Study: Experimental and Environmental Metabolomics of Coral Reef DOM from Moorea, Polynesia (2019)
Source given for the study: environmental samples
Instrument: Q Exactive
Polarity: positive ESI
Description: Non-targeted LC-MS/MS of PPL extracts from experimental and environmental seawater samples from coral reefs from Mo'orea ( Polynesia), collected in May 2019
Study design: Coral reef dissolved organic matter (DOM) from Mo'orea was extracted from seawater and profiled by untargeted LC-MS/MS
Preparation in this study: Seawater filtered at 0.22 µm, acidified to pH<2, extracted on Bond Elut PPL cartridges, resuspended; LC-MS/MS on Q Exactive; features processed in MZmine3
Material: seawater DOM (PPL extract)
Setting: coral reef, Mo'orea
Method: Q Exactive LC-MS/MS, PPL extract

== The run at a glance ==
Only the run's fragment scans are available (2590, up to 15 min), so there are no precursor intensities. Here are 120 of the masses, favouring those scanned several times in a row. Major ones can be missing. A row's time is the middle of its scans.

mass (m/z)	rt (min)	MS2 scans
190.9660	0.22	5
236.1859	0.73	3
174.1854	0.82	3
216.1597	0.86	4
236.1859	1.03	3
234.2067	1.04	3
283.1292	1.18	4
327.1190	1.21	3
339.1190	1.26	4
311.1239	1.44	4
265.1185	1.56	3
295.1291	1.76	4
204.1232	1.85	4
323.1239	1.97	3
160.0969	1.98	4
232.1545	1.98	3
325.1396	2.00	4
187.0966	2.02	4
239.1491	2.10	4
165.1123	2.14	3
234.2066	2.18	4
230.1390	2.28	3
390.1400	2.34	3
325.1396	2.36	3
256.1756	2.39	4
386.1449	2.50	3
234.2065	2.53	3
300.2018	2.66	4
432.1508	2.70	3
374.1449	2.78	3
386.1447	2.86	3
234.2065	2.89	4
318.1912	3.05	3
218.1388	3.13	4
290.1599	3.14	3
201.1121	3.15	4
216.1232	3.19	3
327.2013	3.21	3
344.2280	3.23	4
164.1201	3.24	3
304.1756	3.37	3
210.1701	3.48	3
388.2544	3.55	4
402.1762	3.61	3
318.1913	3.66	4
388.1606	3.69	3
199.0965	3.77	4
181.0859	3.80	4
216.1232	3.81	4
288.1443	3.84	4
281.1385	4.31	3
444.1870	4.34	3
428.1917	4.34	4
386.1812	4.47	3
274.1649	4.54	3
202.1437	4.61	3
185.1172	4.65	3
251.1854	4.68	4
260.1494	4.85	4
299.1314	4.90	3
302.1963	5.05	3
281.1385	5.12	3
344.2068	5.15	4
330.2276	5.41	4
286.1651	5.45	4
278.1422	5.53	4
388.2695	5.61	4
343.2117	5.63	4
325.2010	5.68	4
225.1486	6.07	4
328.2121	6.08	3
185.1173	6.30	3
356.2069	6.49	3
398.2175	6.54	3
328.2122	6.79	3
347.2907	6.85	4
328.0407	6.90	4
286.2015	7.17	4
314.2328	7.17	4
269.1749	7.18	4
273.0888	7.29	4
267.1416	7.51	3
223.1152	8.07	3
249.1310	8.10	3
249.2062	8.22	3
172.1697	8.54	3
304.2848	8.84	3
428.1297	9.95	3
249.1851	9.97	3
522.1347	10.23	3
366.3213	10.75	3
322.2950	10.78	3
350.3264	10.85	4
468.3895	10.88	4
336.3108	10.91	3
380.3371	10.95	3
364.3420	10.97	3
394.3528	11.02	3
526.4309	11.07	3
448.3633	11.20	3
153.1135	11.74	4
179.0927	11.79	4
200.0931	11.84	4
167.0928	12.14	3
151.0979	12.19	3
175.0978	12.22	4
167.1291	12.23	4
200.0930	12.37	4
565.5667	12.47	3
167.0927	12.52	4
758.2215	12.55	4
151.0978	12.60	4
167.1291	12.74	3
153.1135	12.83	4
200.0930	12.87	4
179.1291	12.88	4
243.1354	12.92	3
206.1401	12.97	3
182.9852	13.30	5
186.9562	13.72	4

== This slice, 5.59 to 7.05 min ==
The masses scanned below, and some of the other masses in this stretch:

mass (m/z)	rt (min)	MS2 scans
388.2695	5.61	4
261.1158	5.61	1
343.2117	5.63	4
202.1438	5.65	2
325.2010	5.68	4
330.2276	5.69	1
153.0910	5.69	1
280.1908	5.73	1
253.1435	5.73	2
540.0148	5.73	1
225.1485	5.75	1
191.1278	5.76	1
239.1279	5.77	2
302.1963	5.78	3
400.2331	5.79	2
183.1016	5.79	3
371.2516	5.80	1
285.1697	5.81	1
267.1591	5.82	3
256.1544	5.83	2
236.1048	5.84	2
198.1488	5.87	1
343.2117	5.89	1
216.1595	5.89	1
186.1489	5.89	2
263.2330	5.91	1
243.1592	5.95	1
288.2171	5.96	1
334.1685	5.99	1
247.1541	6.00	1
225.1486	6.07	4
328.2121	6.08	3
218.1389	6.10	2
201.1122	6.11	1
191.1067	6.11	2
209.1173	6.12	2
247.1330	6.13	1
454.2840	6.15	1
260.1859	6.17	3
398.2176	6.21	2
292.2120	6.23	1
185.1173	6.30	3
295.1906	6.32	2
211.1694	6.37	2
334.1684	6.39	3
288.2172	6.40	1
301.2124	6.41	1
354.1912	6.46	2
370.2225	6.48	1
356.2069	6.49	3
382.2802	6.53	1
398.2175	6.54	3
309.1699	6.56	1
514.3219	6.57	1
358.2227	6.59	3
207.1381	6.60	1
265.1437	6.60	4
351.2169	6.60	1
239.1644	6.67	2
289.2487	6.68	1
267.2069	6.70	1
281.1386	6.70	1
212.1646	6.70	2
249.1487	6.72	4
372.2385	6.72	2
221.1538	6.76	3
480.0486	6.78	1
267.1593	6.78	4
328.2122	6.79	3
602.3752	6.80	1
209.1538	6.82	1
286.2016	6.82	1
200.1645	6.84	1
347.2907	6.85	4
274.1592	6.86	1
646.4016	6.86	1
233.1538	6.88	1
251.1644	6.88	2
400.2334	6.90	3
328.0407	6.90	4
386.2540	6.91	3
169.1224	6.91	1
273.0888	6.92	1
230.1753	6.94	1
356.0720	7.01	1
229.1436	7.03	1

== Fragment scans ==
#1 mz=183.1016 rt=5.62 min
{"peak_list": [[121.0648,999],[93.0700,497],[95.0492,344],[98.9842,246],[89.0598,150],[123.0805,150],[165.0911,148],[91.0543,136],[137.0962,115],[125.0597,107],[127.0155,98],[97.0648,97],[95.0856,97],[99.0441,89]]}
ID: Ion formula C10H15O3+; adduct and structure open. Estimated probability 1.00.
Peak assignments:
165.0911 C10H13O2+ (H2O lost)
137.0962 C9H13O+ (CH2O2 lost)
125.0597 C7H9O2+ (C3H6O lost)
121.0648 C8H9O+ (C2H6O2 lost)
99.0441 C5H7O2+ (C5H8O lost)
97.0648 C6H9O+ (C4H6O2 lost)
95.0856 C7H11+ (C3H4O3 lost)
95.0492 C6H7O+ (C4H8O2 lost)
93.0700 C7H9+ (C3H6O3 lost)
91.0543 C7H7+ (C3H8O3 lost)
89.0598 C4H9O2+ (C6H6O lost)

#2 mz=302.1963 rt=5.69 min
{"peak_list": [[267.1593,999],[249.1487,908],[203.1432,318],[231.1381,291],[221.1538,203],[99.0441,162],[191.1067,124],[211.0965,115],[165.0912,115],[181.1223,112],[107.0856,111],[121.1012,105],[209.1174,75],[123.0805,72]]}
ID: Likely formula C15H24O5 ([M+NH4]+, ion C15H28NO5+). Estimated probability 0.97.
Peak assignments:
267.1593 C15H23O4+ (H2O + NH3 lost)
249.1487 C15H21O3+ (2 H2O + NH3 lost)
231.1381 C15H19O2+
221.1538 C14H21O2+
209.1174 C12H17O3+
203.1432 C14H19O+
191.1067 C12H15O2+
181.1223 C11H17O2+
165.0912 C10H13O2+
107.0856 C8H11+
99.0441 C5H7O2+

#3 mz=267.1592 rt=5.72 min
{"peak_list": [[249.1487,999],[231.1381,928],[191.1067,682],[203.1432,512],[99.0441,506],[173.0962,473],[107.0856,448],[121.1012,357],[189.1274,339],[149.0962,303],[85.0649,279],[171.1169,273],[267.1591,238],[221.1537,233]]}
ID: Ion formula C15H23O4+; adduct and structure open. Estimated probability 1.00.
Peak assignments:
267.1591 C15H23O4+ (precursor)
249.1487 C15H21O3+ (H2O lost)
231.1381 C15H19O2+ (2 H2O lost)
221.1537 C14H21O2+ (CH2O2 lost)
203.1432 C14H19O+ (CH2O2 + H2O lost)
191.1067 C12H15O2+ (C3H8O2 lost)
189.1274 C13H17O+ (C2H6O3 lost)
173.0962 C12H13O+
171.1169 C13H15+
149.0962 C10H13O+
107.0856 C8H11+
99.0441 C5H7O2+
85.0649 C5H9O+

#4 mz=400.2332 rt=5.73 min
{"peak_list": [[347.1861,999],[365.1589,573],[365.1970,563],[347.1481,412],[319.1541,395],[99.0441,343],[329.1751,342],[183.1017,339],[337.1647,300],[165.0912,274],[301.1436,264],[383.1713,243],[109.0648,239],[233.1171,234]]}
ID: Likely formula C20H30O7 ([M+NH4]+, ion C20H34NO7+). Estimated probability 0.94.
Peak assignments:
365.1970 C20H29O6+ (H2O + NH3 lost)
347.1861 C20H27O5+ (2 H2O + NH3 lost)
337.1647 C18H25O6+
329.1751 C20H25O4+
319.1541 C18H23O5+
301.1436 C18H21O4+
183.1017 C10H15O3+
165.0912 C10H13O2+
109.0648 C7H9O+
99.0441 C5H7O2+

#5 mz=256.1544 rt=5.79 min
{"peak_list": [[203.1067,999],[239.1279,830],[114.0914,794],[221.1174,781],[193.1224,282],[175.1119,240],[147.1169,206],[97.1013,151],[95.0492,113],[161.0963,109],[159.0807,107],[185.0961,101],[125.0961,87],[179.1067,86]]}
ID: Ion formula C13H22NO4+; adduct and structure open. Estimated probability 1.00.
Peak assignments:
239.1279 C13H19O4+ (NH3 lost)
221.1174 C13H17O3+ (H2O + NH3 lost)
203.1067 C13H15O2+ (2 H2O + NH3 lost)
193.1224 C12H17O2+ (CH5NO2 lost)
185.0961 C13H13O+
179.1067 C11H15O2+ (C2H7NO2 lost)
175.1119 C12H15O+
161.0963 C11H13O+
159.0807 C11H11O+
147.1169 C11H15+
125.0961 C8H13O+
97.1013 C7H13+
95.0492 C6H7O+

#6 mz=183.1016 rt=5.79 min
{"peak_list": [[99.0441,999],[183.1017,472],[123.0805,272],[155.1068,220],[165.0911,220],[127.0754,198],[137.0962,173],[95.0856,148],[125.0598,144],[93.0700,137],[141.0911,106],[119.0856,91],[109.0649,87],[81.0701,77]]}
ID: Ion formula C10H15O3+; adduct and structure open. May be an in-source fragment. Estimated probability 1.00.
Peak assignments:
183.1017 C10H15O3+ (precursor)
165.0911 C10H13O2+ (H2O lost)
155.1068 C9H15O2+ (CO lost)
141.0911 C8H13O2+ (C2H2O lost)
137.0962 C9H13O+ (CH2O2 lost)
127.0754 C7H11O2+ (C3H4O lost)
125.0598 C7H9O2+ (C3H6O lost)
119.0856 C9H11+ (CH2O2 + H2O lost)
109.0649 C7H9O+ (C3H6O2 lost)
99.0441 C5H7O2+ (C5H8O lost)
95.0856 C7H11+ (C3H4O3 lost)
93.0700 C7H9+ (C3H6O3 lost)
81.0701 C6H9+

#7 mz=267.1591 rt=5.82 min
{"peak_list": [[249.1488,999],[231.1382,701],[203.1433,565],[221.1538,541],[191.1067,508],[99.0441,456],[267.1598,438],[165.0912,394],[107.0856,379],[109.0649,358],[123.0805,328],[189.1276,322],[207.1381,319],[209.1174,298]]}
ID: Ion formula C15H23O4+; adduct and structure open. Estimated probability 1.00. Class: Prenol lipids.
Peak assignments:
267.1598 C15H23O4+ (precursor)
249.1488 C15H21O3+ (H2O lost)
231.1382 C15H19O2+ (2 H2O lost)
221.1538 C14H21O2+ (CH2O2 lost)
209.1174 C12H17O3+ (C3H6O lost)
207.1381 C13H19O2+ (C2H4O2 lost)
203.1433 C14H19O+ (CH2O2 + H2O lost)
191.1067 C12H15O2+ (C3H8O2 lost)
189.1276 C13H17O+ (C2H6O3 lost)
165.0912 C10H13O2+
109.0649 C7H9O+
107.0856 C8H11+
99.0441 C5H7O2+

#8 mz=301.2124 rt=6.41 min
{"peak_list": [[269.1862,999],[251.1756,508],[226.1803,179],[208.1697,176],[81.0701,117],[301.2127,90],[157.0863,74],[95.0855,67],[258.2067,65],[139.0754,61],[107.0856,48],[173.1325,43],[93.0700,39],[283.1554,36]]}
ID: Likely formula C15H28N2O4 ([M+H]+, ion C15H29N2O4+). Estimated probability 0.86.
Peak assignments:
301.2127 C15H29N2O4+ (precursor)
269.1862 C14H25N2O3+ (CH4O lost)
258.2067 C14H28NO3+ (HNCO lost)
251.1756 C14H23N2O2+
226.1803 C13H24NO2+ (C2H5NO2 lost)
208.1697 C13H22NO+ (C2H7NO3 lost)
173.1325 C13H17+
157.0863 C8H13O3+
139.0754 C8H11O2+
107.0856 C8H11+
95.0855 C7H11+
81.0701 C6H9+

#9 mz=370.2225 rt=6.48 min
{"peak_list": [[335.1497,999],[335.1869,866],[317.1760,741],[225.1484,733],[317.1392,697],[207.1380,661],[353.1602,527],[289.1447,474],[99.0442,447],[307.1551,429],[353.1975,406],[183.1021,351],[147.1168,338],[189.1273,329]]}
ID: Likely formula C19H28O6 ([M+NH4]+, ion C19H32NO6+). Estimated probability 0.95.
Peak assignments:
317.1760 C19H25O4+ (2 H2O + NH3 lost)
307.1551 C17H23O5+
289.1447 C17H21O4+
225.1484 C13H21O3+
207.1380 C13H19O2+
189.1273 C13H17O+
183.1021 C10H15O3+
147.1168 C11H15+
99.0442 C5H7O2+

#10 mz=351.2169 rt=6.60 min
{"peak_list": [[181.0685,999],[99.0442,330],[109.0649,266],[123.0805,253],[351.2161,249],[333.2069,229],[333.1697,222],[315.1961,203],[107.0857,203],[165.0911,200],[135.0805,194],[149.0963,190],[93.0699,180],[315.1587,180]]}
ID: Likely formula C20H30O5 ([M+H]+, ion C20H31O5+). Estimated probability 0.83.
Peak assignments:
351.2161 C20H31O5+ (precursor)
333.2069 C20H29O4+ (H2O lost)
315.1961 C20H27O3+ (2 H2O lost)
165.0911 C10H13O2+
149.0963 C10H13O+
135.0805 C9H11O+
109.0649 C7H9O+
107.0857 C8H11+
99.0442 C5H7O2+
93.0699 C7H9+

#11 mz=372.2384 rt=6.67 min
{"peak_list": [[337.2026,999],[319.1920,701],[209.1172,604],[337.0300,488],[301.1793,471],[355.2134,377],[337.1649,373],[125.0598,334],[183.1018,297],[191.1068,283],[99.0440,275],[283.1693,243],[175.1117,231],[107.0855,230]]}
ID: Likely formula C19H30O6 ([M+NH4]+, ion C19H34NO6+). Estimated probability 0.97.
Peak assignments:
301.1793 C19H25O3+
283.1693 C19H23O2+
209.1172 C12H17O3+
191.1068 C12H15O2+
183.1018 C10H15O3+
175.1117 C12H15O+
125.0598 C7H9O2+
107.0855 C8H11+
99.0440 C5H7O2+

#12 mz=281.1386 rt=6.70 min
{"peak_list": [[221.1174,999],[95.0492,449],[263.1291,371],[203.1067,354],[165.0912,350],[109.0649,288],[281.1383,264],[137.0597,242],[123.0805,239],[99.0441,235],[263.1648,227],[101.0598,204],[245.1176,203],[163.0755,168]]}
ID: Likely formula C15H20O5 ([M+H]+, ion C15H21O5+). Estimated probability 0.78.
Peak assignments:
281.1383 C15H21O5+ (precursor)
245.1176 C15H17O3+ (2 H2O lost)
221.1174 C13H17O3+ (C2H4O2 lost)
203.1067 C13H15O2+ (C2H6O3 lost)
165.0912 C10H13O2+
163.0755 C10H11O2+
137.0597 C8H9O2+
109.0649 C7H9O+
101.0598 C5H9O2+
99.0441 C5H7O2+
95.0492 C6H7O+

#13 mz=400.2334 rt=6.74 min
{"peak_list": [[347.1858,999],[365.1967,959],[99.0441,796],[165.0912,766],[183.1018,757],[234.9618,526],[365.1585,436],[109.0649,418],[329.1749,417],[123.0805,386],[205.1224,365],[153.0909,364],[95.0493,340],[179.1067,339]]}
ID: Likely formula C20H30O7 ([M+NH4]+, ion C20H34NO7+). Estimated probability 0.96.
Peak assignments:
365.1967 C20H29O6+ (H2O + NH3 lost)
347.1858 C20H27O5+ (2 H2O + NH3 lost)
329.1749 C20H25O4+
205.1224 C13H17O2+
183.1018 C10H15O3+
179.1067 C11H15O2+
165.0912 C10H13O2+
153.0909 C9H13O2+
109.0649 C7H9O+
99.0441 C5H7O2+
95.0493 C6H7O+

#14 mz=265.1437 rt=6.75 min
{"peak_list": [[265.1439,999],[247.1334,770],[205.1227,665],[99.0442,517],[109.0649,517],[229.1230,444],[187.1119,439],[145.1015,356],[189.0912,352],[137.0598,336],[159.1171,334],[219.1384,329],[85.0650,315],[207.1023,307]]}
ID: Ion formula C15H21O4+; adduct and structure open. Estimated probability 1.00.
Peak assignments:
265.1439 C15H21O4+ (precursor)
247.1334 C15H19O3+ (H2O lost)
229.1230 C15H17O2+ (2 H2O lost)
219.1384 C14H19O2+ (CH2O2 lost)
207.1023 C12H15O3+ (C3H6O lost)
205.1227 C13H17O2+ (C2H4O2 lost)
189.0912 C12H13O2+ (C3H8O2 lost)
187.1119 C13H15O+ (C2H6O3 lost)
159.1171 C12H15+
145.1015 C11H13+
137.0598 C8H9O2+
109.0649 C7H9O+
99.0442 C5H7O2+
85.0650 C5H9O+

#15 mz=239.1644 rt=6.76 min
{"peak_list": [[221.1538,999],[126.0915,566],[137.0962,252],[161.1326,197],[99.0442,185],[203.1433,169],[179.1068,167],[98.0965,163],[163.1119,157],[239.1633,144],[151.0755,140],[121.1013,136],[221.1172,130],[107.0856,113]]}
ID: Ion formula C14H23O3+; adduct and structure open. Estimated probability 1.00.
Peak assignments:
239.1633 C14H23O3+ (precursor)
221.1538 C14H21O2+ (H2O lost)
203.1433 C14H19O+ (2 H2O lost)
179.1068 C11H15O2+ (C3H8O lost)
163.1119 C11H15O+ (C3H8O2 lost)
161.1326 C12H17+ (C2H6O3 lost)
151.0755 C9H11O2+ (C5H12O lost)
137.0962 C9H13O+
107.0856 C8H11+
99.0442 C5H7O2+

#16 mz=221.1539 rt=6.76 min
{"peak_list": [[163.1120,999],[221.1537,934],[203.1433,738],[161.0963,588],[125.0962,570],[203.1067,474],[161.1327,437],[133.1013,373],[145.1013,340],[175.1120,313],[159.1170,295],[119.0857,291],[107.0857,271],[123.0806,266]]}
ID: Ion formula C14H21O2+; adduct and structure open. Estimated probability 1.00.
Peak assignments:
221.1537 C14H21O2+ (precursor)
203.1433 C14H19O+ (H2O lost)
175.1120 C12H15O+ (C2H6O lost)
163.1120 C11H15O+ (C3H6O lost)
161.1327 C12H17+ (C2H4O2 lost)
161.0963 C11H13O+ (C3H8O lost)
159.1170 C12H15+ (C2H6O2 lost)
145.1013 C11H13+ (C3H8O2 lost)
133.1013 C10H13+ (C4H8O2 lost)
125.0962 C8H13O+ (C6H8O lost)
119.0857 C9H11+
107.0857 C8H11+

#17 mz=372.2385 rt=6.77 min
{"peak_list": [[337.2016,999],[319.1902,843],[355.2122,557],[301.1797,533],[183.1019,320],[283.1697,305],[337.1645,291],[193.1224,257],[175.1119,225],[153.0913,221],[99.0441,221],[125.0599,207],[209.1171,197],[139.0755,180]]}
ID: Likely formula C19H30O6 ([M+NH4]+, ion C19H34NO6+). Estimated probability 0.99.
Peak assignments:
355.2122 C19H31O6+ (NH3 lost)
337.2016 C19H29O5+ (H2O + NH3 lost)
319.1902 C19H27O4+ (2 H2O + NH3 lost)
301.1797 C19H25O3+
283.1697 C19H23O2+
209.1171 C12H17O3+
193.1224 C12H17O2+
183.1019 C10H15O3+
175.1119 C12H15O+
153.0913 C9H13O2+
139.0755 C8H11O2+
125.0599 C7H9O2+
99.0441 C5H7O2+

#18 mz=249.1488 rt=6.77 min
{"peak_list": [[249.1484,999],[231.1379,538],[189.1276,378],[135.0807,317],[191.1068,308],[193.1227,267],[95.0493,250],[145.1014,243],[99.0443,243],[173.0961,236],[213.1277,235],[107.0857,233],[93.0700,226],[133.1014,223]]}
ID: Ion formula C15H21O3+; adduct and structure open. Estimated probability 1.00.
Peak assignments:
249.1484 C15H21O3+ (precursor)
231.1379 C15H19O2+ (H2O lost)
213.1277 C15H17O+ (2 H2O lost)
193.1227 C12H17O2+ (C3H4O lost)
191.1068 C12H15O2+ (C3H6O lost)
189.1276 C13H17O+ (C2H4O2 lost)
173.0961 C12H13O+ (C3H8O2 lost)
145.1014 C11H13+
135.0807 C9H11O+
133.1014 C10H13+
107.0857 C8H11+
99.0443 C5H7O2+
95.0493 C6H7O+
93.0700 C7H9+

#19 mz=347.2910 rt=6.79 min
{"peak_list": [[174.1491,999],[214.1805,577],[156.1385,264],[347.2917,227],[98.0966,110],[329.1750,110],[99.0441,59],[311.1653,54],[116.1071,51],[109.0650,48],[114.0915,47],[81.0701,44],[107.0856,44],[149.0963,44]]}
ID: Ion formula C18H39N2O4+; adduct and structure open. Estimated probability 0.92.
Peak assignments:
347.2917 C18H39N2O4+ (precursor)
214.1805 C12H24NO2+
174.1491 C9H20NO2+
156.1385 C9H18NO+
149.0963 C10H13O+
116.1071 C6H14NO+
114.0915 C6H12NO+
109.0650 C7H9O+
107.0856 C8H11+
99.0441 C5H7O2+
98.0966 C6H12N+
81.0701 C6H9+

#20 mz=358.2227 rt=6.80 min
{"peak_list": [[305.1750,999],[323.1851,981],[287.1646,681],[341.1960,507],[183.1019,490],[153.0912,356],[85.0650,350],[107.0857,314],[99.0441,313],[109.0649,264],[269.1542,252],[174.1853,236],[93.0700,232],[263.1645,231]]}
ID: Ion formula C18H32NO6+; adduct and structure open. Estimated probability 1.00.
Peak assignments:
341.1960 C18H29O6+ (NH3 lost)
323.1851 C18H27O5+ (H2O + NH3 lost)
305.1750 C18H25O4+ (2 H2O + NH3 lost)
287.1646 C18H23O3+
269.1542 C18H21O2+
263.1645 C16H23O3+
183.1019 C10H15O3+
174.1853 C10H24NO+
153.0912 C9H13O2+
109.0649 C7H9O+
107.0857 C8H11+
99.0441 C5H7O2+
93.0700 C7H9+
85.0650 C5H9O+

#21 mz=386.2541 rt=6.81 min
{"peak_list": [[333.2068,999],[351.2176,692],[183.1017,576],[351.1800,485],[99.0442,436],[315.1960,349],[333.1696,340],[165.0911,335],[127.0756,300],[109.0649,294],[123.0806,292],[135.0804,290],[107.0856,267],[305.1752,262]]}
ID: Likely formula C20H32O6 ([M+NH4]+, ion C20H36NO6+). Estimated probability 0.97.
Peak assignments:
351.2176 C20H31O5+ (H2O + NH3 lost)
333.2068 C20H29O4+ (2 H2O + NH3 lost)
315.1960 C20H27O3+
305.1752 C18H25O4+
183.1017 C10H15O3+
165.0911 C10H13O2+
135.0804 C9H11O+
127.0756 C7H11O2+
109.0649 C7H9O+
107.0856 C8H11+
99.0442 C5H7O2+

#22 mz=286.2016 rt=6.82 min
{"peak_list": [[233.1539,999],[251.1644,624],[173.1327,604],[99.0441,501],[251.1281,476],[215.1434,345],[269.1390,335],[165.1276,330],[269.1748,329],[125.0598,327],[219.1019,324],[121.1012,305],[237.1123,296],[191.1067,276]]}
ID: Likely formula C15H24O4 ([M+NH4]+, ion C15H28NO4+). Estimated probability 0.93.
Peak assignments:
269.1748 C15H25O4+ (NH3 lost)
251.1644 C15H23O3+ (H2O + NH3 lost)
233.1539 C15H21O2+ (2 H2O + NH3 lost)
215.1434 C15H19O+
191.1067 C12H15O2+
173.1327 C13H17+
165.1276 C11H17O+
125.0598 C7H9O2+
99.0441 C5H7O2+

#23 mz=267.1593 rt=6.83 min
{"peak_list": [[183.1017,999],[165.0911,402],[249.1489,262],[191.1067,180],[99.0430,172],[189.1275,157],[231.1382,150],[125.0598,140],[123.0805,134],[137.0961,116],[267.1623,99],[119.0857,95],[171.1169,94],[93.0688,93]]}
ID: Ion formula C15H23O4+; adduct and structure open. Estimated probability 1.00.
Peak assignments:
267.1623 C15H23O4+ (precursor)
249.1489 C15H21O3+ (H2O lost)
231.1382 C15H19O2+ (2 H2O lost)
191.1067 C12H15O2+ (C3H8O2 lost)
189.1275 C13H17O+ (C2H6O3 lost)
183.1017 C10H15O3+ (C5H8O lost)
171.1169 C13H15+
165.0911 C10H13O2+
137.0961 C9H13O+
125.0598 C7H9O2+
119.0857 C9H11+

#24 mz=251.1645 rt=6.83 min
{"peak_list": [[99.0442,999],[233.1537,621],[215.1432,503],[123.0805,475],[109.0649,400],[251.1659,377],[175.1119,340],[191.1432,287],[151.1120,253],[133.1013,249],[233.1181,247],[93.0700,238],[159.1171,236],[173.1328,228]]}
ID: Ion formula C15H23O3+; adduct and structure open. Estimated probability 1.00.
Peak assignments:
251.1659 C15H23O3+ (precursor)
233.1537 C15H21O2+ (H2O lost)
215.1432 C15H19O+ (2 H2O lost)
191.1432 C13H19O+ (C2H4O2 lost)
175.1119 C12H15O+ (C3H8O2 lost)
173.1328 C13H17+ (C2H6O3 lost)
159.1171 C12H15+ (C3H8O3 lost)
151.1120 C10H15O+
133.1013 C10H13+
109.0649 C7H9O+
99.0442 C5H7O2+
93.0700 C7H9+

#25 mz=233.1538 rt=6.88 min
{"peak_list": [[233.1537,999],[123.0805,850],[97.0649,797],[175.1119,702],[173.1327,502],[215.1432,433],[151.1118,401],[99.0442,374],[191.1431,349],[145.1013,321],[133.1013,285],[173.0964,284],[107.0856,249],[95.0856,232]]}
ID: Ion formula C15H21O2+; adduct and structure open. Estimated probability 1.00.
Peak assignments:
233.1537 C15H21O2+ (precursor)
215.1432 C15H19O+ (H2O lost)
191.1431 C13H19O+ (C2H2O lost)
175.1119 C12H15O+ (C3H6O lost)
173.1327 C13H17+ (C2H4O2 lost)
173.0964 C12H13O+ (C3H8O lost)
151.1118 C10H15O+ (C5H6O lost)
145.1013 C11H13+ (C4H8O2 lost)
133.1013 C10H13+
107.0856 C8H11+
99.0442 C5H7O2+
97.0649 C6H9O+
95.0856 C7H11+

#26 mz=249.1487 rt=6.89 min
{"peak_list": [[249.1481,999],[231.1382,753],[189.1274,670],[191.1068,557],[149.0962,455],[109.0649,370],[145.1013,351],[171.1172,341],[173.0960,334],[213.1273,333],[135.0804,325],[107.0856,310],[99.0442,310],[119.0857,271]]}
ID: Ion formula C15H21O3+; adduct and structure open. Estimated probability 1.00.
Peak assignments:
249.1481 C15H21O3+ (precursor)
231.1382 C15H19O2+ (H2O lost)
213.1273 C15H17O+ (2 H2O lost)
191.1068 C12H15O2+ (C3H6O lost)
189.1274 C13H17O+ (C2H4O2 lost)
173.0960 C12H13O+ (C3H8O2 lost)
171.1172 C13H15+ (C2H6O3 lost)
149.0962 C10H13O+
145.1013 C11H13+
135.0804 C9H11O+
119.0857 C9H11+
109.0649 C7H9O+
107.0856 C8H11+
99.0442 C5H7O2+

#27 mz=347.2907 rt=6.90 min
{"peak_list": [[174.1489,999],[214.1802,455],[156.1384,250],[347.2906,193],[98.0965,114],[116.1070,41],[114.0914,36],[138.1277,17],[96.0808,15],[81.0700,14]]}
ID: Ion formula C18H39N2O4+; adduct and structure open. Estimated probability 0.92.
Peak assignments:
347.2906 C18H39N2O4+ (precursor)
214.1802 C12H24NO2+
174.1489 C9H20NO2+
156.1384 C9H18NO+
116.1070 C6H14NO+
98.0965 C6H12N+

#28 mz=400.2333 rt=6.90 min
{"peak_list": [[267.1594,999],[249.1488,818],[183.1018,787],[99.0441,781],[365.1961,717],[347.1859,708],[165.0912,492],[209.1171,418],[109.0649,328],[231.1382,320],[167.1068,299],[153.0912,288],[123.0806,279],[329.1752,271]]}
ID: Likely formula C20H30O7 ([M+NH4]+, ion C20H34NO7+). Estimated probability 0.97.
Peak assignments:
365.1961 C20H29O6+ (H2O + NH3 lost)
347.1859 C20H27O5+ (2 H2O + NH3 lost)
329.1752 C20H25O4+
267.1594 C15H23O4+
249.1488 C15H21O3+
209.1171 C12H17O3+
183.1018 C10H15O3+
167.1068 C10H15O2+
165.0912 C10H13O2+
153.0912 C9H13O2+
109.0649 C7H9O+
99.0441 C5H7O2+

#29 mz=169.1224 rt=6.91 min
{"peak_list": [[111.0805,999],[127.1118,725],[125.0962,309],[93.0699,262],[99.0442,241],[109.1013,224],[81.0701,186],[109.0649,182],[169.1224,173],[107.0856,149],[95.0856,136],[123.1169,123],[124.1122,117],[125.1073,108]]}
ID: Likely formula C10H16O2 ([M+H]+, ion C10H17O2+). Estimated probability 0.94.
Peak assignments:
169.1224 C10H17O2+ (precursor)
127.1118 C8H15O+ (C2H2O lost)
125.0962 C8H13O+ (C2H4O lost)
123.1169 C9H15+ (CH2O2 lost)
111.0805 C7H11O+ (C3H6O lost)
109.1013 C8H13+ (C2H4O2 lost)
109.0649 C7H9O+ (C3H8O lost)
107.0856 C8H11+ (C2H6O2 lost)
99.0442 C5H7O2+ (C5H10 lost)
95.0856 C7H11+ (C3H6O2 lost)
93.0699 C7H9+ (C3H8O2 lost)
81.0701 C6H9+ (C4H8O2 lost)

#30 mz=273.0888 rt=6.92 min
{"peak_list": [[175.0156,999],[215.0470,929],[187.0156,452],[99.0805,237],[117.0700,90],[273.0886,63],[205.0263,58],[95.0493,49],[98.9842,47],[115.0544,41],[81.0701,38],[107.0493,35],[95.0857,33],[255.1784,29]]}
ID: Ion formula C14H18KO3+; adduct and structure open. This ion alone may not settle the call. Estimated probability 0.90.
Peak assignments:
273.0886 C14H18KO3+ (precursor)
215.0470 C11H12KO2+ (C3H6O lost)
205.0263 C9H10KO3+ (C5H8 lost)
187.0156 C9H8KO2+ (C5H10O lost)
175.0156 C8H8KO2+ (C6H10O lost)
117.0700 C9H9+
115.0544 C9H7+
99.0805 C6H11O+
98.9842 C2H4KO2+
95.0493 C6H7O+

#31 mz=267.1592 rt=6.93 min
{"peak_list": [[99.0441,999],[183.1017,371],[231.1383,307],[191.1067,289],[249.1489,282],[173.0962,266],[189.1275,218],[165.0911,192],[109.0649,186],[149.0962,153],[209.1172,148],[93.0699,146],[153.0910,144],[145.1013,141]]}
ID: Ion formula C15H23O4+; adduct and structure open. Estimated probability 1.00.
Peak assignments:
249.1489 C15H21O3+ (H2O lost)
231.1383 C15H19O2+ (2 H2O lost)
209.1172 C12H17O3+ (C3H6O lost)
191.1067 C12H15O2+ (C3H8O2 lost)
189.1275 C13H17O+ (C2H6O3 lost)
183.1017 C10H15O3+ (C5H8O lost)
173.0962 C12H13O+
165.0911 C10H13O2+
153.0910 C9H13O2+
149.0962 C10H13O+
145.1013 C11H13+
109.0649 C7H9O+
99.0441 C5H7O2+
93.0699 C7H9+

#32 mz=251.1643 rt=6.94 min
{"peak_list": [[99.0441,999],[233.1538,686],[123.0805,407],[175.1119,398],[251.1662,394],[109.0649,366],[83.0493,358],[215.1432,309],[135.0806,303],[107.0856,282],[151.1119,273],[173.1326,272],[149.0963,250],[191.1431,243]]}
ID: Ion formula C15H23O3+; adduct and structure open. Estimated probability 1.00.
Peak assignments:
251.1662 C15H23O3+ (precursor)
233.1538 C15H21O2+ (H2O lost)
215.1432 C15H19O+ (2 H2O lost)
191.1431 C13H19O+ (C2H4O2 lost)
175.1119 C12H15O+ (C3H8O2 lost)
173.1326 C13H17+ (C2H6O3 lost)
151.1119 C10H15O+
149.0963 C10H13O+
135.0806 C9H11O+
109.0649 C7H9O+
107.0856 C8H11+
99.0441 C5H7O2+
83.0493 C5H7O+

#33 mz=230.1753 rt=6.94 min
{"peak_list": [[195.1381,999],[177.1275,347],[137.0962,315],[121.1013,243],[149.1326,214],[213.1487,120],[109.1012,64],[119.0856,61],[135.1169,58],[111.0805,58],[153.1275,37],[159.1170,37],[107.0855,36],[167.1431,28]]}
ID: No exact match. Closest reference: 2-((1S)-1-Hydroxypentyl)-4-methoxy-2,3-dihydropyran-6-one, CCCCC(O)C1CC(OC)=CC(=O)O1 ([M+NH4]+ 232.1543), shifted by -1.9793 (+CH2 -O). (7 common, 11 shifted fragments) Likely C12H20O3, observed as [M+NH4]+. The formula is firmer than the structure.
Peak assignments:
213.1487 C12H21O3+ (NH3 lost)
195.1381 C12H19O2+ (H2O + NH3 lost)
177.1275 C12H17O+ (2 H2O + NH3 lost)
167.1431 C11H19O+ (CH5NO2 lost)
153.1275 C10H17O+ (C2H7NO2 lost)
149.1326 C11H17+
137.0962 C9H13O+
135.1169 C10H15+
119.0856 C9H11+
111.0805 C7H11O+
109.1012 C8H13+
107.0855 C8H11+

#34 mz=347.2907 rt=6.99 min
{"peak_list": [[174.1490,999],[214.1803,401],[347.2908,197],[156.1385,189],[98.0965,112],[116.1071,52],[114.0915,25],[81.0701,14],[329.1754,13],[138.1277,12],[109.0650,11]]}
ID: Ion formula C18H39N2O4+; adduct and structure open. Estimated probability 0.92.
Peak assignments:
347.2908 C18H39N2O4+ (precursor)
214.1803 C12H24NO2+
174.1490 C9H20NO2+
156.1385 C9H18NO+
116.1071 C6H14NO+
98.0965 C6H12N+

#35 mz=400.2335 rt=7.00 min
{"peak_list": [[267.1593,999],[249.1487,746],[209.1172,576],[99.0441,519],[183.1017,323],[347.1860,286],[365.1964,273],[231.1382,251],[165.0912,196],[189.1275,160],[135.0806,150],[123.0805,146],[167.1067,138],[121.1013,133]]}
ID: Likely formula C20H30O7 ([M+NH4]+, ion C20H34NO7+). Estimated probability 0.98.
Peak assignments:
365.1964 C20H29O6+ (H2O + NH3 lost)
347.1860 C20H27O5+ (2 H2O + NH3 lost)
267.1593 C15H23O4+
249.1487 C15H21O3+
209.1172 C12H17O3+
189.1275 C13H17O+
183.1017 C10H15O3+
167.1067 C10H15O2+
165.0912 C10H13O2+
135.0806 C9H11O+
99.0441 C5H7O2+

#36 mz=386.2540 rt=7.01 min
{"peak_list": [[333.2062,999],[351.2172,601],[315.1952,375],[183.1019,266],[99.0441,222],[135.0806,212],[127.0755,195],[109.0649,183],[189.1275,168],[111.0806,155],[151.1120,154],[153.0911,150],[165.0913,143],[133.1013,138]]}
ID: Ion formula C20H36NO6+; adduct and structure open. Estimated probability 1.00.
Peak assignments:
351.2172 C20H31O5+ (H2O + NH3 lost)
333.2062 C20H29O4+ (2 H2O + NH3 lost)
315.1952 C20H27O3+
189.1275 C13H17O+
183.1019 C10H15O3+
165.0913 C10H13O2+
153.0911 C9H13O2+
151.1120 C10H15O+
135.0806 C9H11O+
133.1013 C10H13+
127.0755 C7H11O2+
111.0806 C7H11O+
109.0649 C7H9O+
99.0441 C5H7O2+

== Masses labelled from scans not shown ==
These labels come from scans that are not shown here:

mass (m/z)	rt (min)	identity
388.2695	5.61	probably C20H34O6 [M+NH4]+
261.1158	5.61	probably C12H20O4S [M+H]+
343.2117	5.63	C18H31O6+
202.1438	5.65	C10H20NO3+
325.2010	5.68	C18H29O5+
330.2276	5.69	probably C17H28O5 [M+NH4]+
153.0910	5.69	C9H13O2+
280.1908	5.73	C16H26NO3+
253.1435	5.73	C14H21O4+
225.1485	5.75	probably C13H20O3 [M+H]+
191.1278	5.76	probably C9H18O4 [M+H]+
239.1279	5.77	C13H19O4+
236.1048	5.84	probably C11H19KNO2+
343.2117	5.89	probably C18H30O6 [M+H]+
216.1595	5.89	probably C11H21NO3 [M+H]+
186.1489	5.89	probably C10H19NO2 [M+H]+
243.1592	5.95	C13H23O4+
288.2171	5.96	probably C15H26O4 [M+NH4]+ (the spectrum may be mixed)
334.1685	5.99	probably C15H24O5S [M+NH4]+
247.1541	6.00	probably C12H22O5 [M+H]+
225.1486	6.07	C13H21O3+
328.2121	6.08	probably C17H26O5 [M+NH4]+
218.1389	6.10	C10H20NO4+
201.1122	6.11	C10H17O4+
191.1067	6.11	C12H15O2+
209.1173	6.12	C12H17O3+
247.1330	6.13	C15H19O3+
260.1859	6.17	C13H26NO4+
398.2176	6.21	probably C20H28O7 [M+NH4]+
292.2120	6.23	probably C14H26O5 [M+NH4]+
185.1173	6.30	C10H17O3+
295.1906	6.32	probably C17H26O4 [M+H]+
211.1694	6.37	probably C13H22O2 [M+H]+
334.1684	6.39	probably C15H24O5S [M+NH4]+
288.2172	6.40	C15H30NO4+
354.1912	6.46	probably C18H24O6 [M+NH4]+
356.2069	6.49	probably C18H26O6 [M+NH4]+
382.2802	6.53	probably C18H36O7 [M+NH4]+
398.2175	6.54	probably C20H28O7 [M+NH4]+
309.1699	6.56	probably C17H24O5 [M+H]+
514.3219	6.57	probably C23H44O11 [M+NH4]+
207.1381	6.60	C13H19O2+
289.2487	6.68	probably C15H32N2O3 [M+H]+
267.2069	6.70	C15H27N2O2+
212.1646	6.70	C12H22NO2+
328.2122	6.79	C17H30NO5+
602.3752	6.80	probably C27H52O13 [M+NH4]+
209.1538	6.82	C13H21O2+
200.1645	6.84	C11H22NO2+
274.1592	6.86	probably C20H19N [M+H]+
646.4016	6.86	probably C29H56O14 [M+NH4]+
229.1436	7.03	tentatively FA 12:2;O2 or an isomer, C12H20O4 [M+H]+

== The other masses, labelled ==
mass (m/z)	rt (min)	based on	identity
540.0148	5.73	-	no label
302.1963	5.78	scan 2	probably C15H24O5 [M+NH4]+
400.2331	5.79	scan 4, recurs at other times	probably C20H30O7 [M+NH4]+ (perhaps background, or a peak's tail)
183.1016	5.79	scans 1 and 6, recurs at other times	C10H15O3+ (perhaps background, or a peak's tail)
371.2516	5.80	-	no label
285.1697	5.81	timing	probably [M+H]+ of the molecule that gives 302.1963 (C15H24O5)
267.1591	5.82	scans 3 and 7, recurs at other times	C15H23O4+ (perhaps background, or a peak's tail)
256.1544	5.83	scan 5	C13H22NO4+
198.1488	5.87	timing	probably [M+H-H2O]+ of the molecule that gives 216.1595 (C11H21NO3)
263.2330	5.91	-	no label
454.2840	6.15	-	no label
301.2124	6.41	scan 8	probably C15H28N2O4 [M+H]+
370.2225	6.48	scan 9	probably C19H28O6 [M+NH4]+
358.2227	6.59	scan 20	C18H32NO6+
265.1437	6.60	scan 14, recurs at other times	C15H21O4+ (perhaps background, or a peak's tail)
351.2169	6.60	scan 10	probably C20H30O5 [M+H]+
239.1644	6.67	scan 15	C14H23O3+
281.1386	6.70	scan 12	probably C15H20O5 [M+H]+
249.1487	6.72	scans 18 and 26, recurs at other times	C15H21O3+ (perhaps background, or a peak's tail)
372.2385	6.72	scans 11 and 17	probably C19H30O6 [M+NH4]+
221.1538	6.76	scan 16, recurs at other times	C14H21O2+ (perhaps background, or a peak's tail)
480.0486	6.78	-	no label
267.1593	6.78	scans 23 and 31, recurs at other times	C15H23O4+ (perhaps background, or a peak's tail)
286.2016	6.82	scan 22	probably C15H24O4 [M+NH4]+
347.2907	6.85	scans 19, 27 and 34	C18H39N2O4+
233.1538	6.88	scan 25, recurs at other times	C15H21O2+ (perhaps background, or a peak's tail)
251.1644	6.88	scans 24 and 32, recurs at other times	C15H23O3+ (perhaps background, or a peak's tail)
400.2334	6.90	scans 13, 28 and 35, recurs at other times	probably C20H30O7 [M+NH4]+ (perhaps background, or a peak's tail)
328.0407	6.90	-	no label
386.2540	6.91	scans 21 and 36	probably C20H32O6 [M+NH4]+
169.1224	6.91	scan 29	probably C10H16O2 [M+H]+
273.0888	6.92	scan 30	probably C14H18KO3+
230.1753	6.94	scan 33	probably C12H20O3 [M+NH4]+
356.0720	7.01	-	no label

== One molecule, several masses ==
- At 5.78 min, 2 masses probably come from one molecule, C15H24O5: 302.1963 [M+NH4]+ and 285.1697 [M+H]+.
- At 5.89 min, 2 masses probably come from one molecule, C11H21NO3: 216.1595 [M+H]+ and 198.1488 [M+H-H2O]+.